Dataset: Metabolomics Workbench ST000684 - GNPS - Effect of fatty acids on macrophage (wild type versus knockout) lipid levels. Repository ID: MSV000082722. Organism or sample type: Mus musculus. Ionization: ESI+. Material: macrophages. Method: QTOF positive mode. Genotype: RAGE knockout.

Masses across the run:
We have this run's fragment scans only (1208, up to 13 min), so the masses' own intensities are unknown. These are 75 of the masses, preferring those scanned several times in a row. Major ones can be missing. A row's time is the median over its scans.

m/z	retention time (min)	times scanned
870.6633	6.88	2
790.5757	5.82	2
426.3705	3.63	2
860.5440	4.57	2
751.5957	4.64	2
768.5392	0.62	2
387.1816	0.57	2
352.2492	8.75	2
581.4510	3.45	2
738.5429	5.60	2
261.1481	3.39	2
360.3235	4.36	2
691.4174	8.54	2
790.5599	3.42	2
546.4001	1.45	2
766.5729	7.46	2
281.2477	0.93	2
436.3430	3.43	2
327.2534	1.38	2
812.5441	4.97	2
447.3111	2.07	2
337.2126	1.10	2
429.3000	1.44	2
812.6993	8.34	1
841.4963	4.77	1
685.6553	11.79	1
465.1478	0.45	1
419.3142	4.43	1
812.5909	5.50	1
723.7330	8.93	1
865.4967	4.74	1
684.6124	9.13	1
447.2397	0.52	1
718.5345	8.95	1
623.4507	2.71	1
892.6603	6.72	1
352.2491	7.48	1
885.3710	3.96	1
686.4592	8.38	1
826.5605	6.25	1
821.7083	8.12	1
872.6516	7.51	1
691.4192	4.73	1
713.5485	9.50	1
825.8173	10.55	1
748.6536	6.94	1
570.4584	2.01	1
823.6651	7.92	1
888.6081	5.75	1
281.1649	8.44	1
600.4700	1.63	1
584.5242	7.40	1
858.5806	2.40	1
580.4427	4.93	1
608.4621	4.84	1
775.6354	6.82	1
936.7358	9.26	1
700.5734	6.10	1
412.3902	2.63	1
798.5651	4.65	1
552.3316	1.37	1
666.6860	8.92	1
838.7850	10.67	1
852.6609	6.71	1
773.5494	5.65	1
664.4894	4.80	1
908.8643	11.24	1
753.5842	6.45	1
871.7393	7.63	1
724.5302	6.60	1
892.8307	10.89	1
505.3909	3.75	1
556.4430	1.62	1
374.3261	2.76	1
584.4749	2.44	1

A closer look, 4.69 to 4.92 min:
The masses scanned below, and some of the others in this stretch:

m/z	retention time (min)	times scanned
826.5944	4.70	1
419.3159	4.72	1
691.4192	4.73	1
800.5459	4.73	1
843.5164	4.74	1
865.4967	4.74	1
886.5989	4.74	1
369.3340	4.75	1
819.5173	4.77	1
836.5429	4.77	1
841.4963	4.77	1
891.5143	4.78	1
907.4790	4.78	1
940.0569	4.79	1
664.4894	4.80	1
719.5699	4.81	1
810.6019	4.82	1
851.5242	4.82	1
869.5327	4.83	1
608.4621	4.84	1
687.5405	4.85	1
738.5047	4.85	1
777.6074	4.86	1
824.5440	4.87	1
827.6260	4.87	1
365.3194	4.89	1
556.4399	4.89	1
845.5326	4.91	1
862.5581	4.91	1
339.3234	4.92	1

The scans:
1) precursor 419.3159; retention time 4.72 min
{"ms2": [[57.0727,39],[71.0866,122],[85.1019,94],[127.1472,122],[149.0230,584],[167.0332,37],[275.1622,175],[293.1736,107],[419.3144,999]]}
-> Likely Diisononyl phthalate, CC(C)CCCCCCOC(=O)c1ccccc1C(=O)OCCCCCCC(C)C or a close isomer (C26H42O4, [M+H]+). Class: Benzene and substituted derivatives.
Peaks: 71.0866: C5H11+ | 85.1019: C6H13+ | 127.1472: C9H19+ | 149.0230: C8H5O3+ | 167.0332: C8H7O4+ | 275.1622: C17H23O3+ | 293.1736: C17H25O4+ | 419.3144: C26H43O4+ (precursor)

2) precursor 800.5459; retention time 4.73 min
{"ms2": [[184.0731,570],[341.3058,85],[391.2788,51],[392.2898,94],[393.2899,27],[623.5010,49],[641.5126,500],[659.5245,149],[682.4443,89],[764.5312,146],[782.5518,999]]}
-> Ion formula probably C43H79NO10P+. This scan alone may not settle the call.
Peaks: 184.0731: C5H15NO4P+ | 341.3058: C21H41O3+ | 392.2898: C20H43NO4P+ | 659.5245: C41H71O6+ | 682.4443: C37H65NO8P+

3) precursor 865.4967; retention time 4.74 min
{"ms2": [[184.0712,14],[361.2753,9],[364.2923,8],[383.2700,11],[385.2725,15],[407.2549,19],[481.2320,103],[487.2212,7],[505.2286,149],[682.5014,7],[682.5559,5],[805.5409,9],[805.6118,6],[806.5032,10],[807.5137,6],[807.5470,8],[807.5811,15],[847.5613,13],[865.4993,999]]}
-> Ion formula probably C48H75NaO10P+.
Peaks: 361.2753: C23H37O3+ | 505.2286: C25H39NaO7P+ | 865.4993: C48H75NaO10P+ (precursor)

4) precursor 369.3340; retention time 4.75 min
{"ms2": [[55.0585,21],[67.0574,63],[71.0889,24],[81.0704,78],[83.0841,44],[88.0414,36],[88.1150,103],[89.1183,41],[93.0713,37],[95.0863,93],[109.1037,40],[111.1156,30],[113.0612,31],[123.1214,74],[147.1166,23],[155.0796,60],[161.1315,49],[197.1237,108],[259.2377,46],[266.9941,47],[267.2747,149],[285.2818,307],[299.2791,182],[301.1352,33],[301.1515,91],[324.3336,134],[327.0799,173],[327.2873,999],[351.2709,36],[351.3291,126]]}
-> Neutral losses: C3H6 to 327.2873. Fragments with one fitting formula: 95.0863 C7H11+, 81.0704 C6H9+.

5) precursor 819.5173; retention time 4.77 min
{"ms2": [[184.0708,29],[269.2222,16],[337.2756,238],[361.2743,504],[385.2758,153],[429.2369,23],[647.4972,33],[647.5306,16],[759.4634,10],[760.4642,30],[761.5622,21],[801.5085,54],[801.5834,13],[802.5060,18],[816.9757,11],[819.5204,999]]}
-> Ion C46H76O10P+, likely [M+H]+ of C46H75O10P; structure open. Class: Glycerophospholipids.
Peaks: 337.2756: C21H37O3+ | 361.2743: C23H37O3+ | 385.2758: C25H37O3+ | 801.5085: C46H74O9P+ loss of H2O | 819.5204: C46H76O10P+ (precursor)

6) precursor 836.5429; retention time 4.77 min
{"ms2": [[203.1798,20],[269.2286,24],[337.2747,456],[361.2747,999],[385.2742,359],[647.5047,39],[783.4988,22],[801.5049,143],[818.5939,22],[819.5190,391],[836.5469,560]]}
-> Appears at about the same time as scan 5, and together they fit one molecule, C46H75O10P, as [M+H]+ there and [M+NH4]+ here. So this ion is probably C46H79NO10P+.
Peaks: 337.2747: C21H37O3+ | 361.2747: C23H37O3+ | 801.5049: C46H74O9P+ loss of H2O + NH3 | 819.5190: C46H76O10P+ loss of NH3 | 836.5469: C46H79NO10P+ (precursor)

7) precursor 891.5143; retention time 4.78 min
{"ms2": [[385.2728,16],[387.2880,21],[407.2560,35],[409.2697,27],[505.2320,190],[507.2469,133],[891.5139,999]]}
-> Ion formula probably C50H77NaO10P+.

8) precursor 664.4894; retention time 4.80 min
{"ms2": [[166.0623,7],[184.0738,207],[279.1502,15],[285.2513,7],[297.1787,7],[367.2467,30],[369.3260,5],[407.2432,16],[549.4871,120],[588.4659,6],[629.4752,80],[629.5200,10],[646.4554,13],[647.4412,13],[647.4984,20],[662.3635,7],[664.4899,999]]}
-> Lipid: PC 27:0 (C35H70NO8P, [M+H]+).
Peaks: 184.0738: C5H15NO4P+ | 664.4899: C35H71NO8P+ (precursor)

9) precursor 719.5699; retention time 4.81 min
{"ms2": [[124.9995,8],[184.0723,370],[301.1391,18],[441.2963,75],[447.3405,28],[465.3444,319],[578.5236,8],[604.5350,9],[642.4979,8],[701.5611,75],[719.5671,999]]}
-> Ion C39H80N2O7P+, likely [M+H]+ of C39H79N2O7P; structure open.
Peaks: 184.0723: C5H15NO4P+ | 441.2963: C21H46O7P+ | 465.3444: C23H50N2O5P+ | 701.5611: C39H78N2O6P+ loss of H2O | 719.5671: C39H80N2O7P+ (precursor)

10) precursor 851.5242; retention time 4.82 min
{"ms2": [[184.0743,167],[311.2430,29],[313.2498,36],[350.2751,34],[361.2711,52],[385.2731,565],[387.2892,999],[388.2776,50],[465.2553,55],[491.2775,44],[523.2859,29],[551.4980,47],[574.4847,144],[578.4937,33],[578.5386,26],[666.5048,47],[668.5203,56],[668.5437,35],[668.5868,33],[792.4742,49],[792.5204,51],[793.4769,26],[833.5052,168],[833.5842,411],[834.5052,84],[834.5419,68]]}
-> Ion formula probably C50H76O9P+.
Peaks: 361.2711: C23H37O3+ | 387.2892: C25H39O3+ | 833.5052: C50H74O8P+ loss of H2O

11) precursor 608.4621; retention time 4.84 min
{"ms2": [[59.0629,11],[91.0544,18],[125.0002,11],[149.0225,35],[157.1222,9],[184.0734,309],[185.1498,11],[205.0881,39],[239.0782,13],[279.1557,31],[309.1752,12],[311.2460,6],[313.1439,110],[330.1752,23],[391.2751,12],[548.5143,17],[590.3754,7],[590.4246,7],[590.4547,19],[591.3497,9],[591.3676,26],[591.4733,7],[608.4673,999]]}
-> Tentatively the lipid LPC 24:0 (C32H66NO7P, [M+H]+).
Peaks: 91.0544: C7H7+ | 149.0225: C8H5O3+ | 184.0734: C5H15NO4P+ | 590.4547: C32H65NO6P+ loss of H2O | 608.4673: C32H67NO7P+ (precursor)

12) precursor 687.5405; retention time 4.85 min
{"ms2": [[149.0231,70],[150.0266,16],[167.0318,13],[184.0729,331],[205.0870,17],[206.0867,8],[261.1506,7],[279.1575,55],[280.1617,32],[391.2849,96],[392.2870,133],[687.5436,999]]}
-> [M+H]+ of SM 33:2;O2, C38H75N2O6P (rule-based lipid annotation).
Peaks: 149.0231: C8H5O3+ | 184.0729: C5H15NO4P+ | 205.0870: C12H13O3+ | 687.5436: C38H76N2O6P+ (precursor)

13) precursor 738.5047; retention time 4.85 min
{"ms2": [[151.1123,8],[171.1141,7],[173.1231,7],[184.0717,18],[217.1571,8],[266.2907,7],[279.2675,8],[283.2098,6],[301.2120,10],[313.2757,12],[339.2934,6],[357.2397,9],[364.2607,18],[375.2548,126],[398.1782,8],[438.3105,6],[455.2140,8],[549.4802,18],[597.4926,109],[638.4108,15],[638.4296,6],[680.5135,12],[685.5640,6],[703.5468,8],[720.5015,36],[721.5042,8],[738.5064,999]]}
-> Composition C41H73NO8P+; not identified further. Class: Glycerophospholipids.
Peaks: 151.1123: C10H15O+ | 217.1571: C15H21O+ | 279.2675: C19H35O+ | 375.2548: C23H35O4+ | 720.5015: C41H71NO7P+ loss of H2O | 738.5064: C41H73NO8P+ (precursor)

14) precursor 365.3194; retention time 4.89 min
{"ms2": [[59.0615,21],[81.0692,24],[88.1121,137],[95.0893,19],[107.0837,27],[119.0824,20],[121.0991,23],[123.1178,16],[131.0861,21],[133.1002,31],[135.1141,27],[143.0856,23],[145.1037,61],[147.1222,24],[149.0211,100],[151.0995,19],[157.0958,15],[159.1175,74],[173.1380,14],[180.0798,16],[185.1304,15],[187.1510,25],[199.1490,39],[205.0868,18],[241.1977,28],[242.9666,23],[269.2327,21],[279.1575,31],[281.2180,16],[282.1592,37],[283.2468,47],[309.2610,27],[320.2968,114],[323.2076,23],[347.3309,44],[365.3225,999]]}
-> Composition C27H41+; not identified further. This scan alone may not settle the call.

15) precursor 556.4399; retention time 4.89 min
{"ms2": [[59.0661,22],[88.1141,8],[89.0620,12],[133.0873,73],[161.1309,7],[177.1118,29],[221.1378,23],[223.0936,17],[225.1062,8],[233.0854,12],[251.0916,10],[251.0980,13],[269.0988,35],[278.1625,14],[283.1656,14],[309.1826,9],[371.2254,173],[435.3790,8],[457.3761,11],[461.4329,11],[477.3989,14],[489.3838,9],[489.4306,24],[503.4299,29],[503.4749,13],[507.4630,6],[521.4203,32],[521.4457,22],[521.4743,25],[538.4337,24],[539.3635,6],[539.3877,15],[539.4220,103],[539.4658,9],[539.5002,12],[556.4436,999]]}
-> Ion formula probably C28H62NO9+.
Peaks: 177.1118: C8H17O4+ | 221.1378: C10H21O5+ | 371.2254: C16H35O9+ | 538.4337: C28H60NO8+ loss of H2O | 556.4436: C28H62NO9+ (precursor)

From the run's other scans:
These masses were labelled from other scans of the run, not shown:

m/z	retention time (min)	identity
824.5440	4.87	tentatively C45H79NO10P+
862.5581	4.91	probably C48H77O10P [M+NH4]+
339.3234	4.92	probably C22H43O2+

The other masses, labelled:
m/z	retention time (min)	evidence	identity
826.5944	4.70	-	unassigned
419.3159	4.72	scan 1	likely Diisononyl phthalate or an isomer, C26H42O4 [M+H]+, usually a lab contaminant
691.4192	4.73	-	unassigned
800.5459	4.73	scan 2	tentatively C43H79NO10P+
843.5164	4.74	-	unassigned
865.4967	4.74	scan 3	tentatively C48H75NaO10P+
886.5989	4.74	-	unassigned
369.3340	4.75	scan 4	unassigned
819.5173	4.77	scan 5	probably C46H75O10P [M+H]+
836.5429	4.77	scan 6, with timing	probably [M+NH4]+ of the molecule that gives 819.5173 (C46H75O10P)
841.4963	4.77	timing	probably [M+Na]+ of the molecule that gives 819.5173 (C46H75O10P)
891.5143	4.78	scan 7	tentatively C50H77NaO10P+
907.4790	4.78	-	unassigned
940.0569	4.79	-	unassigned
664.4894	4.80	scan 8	PC 27:0, C35H70NO8P [M+H]+
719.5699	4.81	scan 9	probably C39H79N2O7P [M+H]+
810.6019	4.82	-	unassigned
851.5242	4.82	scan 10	tentatively C50H76O9P+
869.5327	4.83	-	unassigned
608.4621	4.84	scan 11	tentatively LPC 24:0, C32H66NO7P [M+H]+
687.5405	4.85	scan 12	SM 33:2;O2, C38H75N2O6P [M+H]+
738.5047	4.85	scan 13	C41H73NO8P+
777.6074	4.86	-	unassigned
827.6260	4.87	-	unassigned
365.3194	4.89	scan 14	probably C27H41+
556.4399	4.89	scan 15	tentatively C28H62NO9+
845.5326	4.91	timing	probably [M+H]+ of the molecule that gives 862.5581 (C48H77O10P)

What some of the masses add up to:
- At 4.77 min, 3 masses probably come from one molecule, C46H75O10P: 819.5173 [M+H]+, 841.4963 [M+Na]+ and 836.5429 [M+NH4]+.
- At 4.91 min, 2 masses probably come from one molecule, C48H77O10P: 862.5581 [M+NH4]+ and 845.5326 [M+H]+.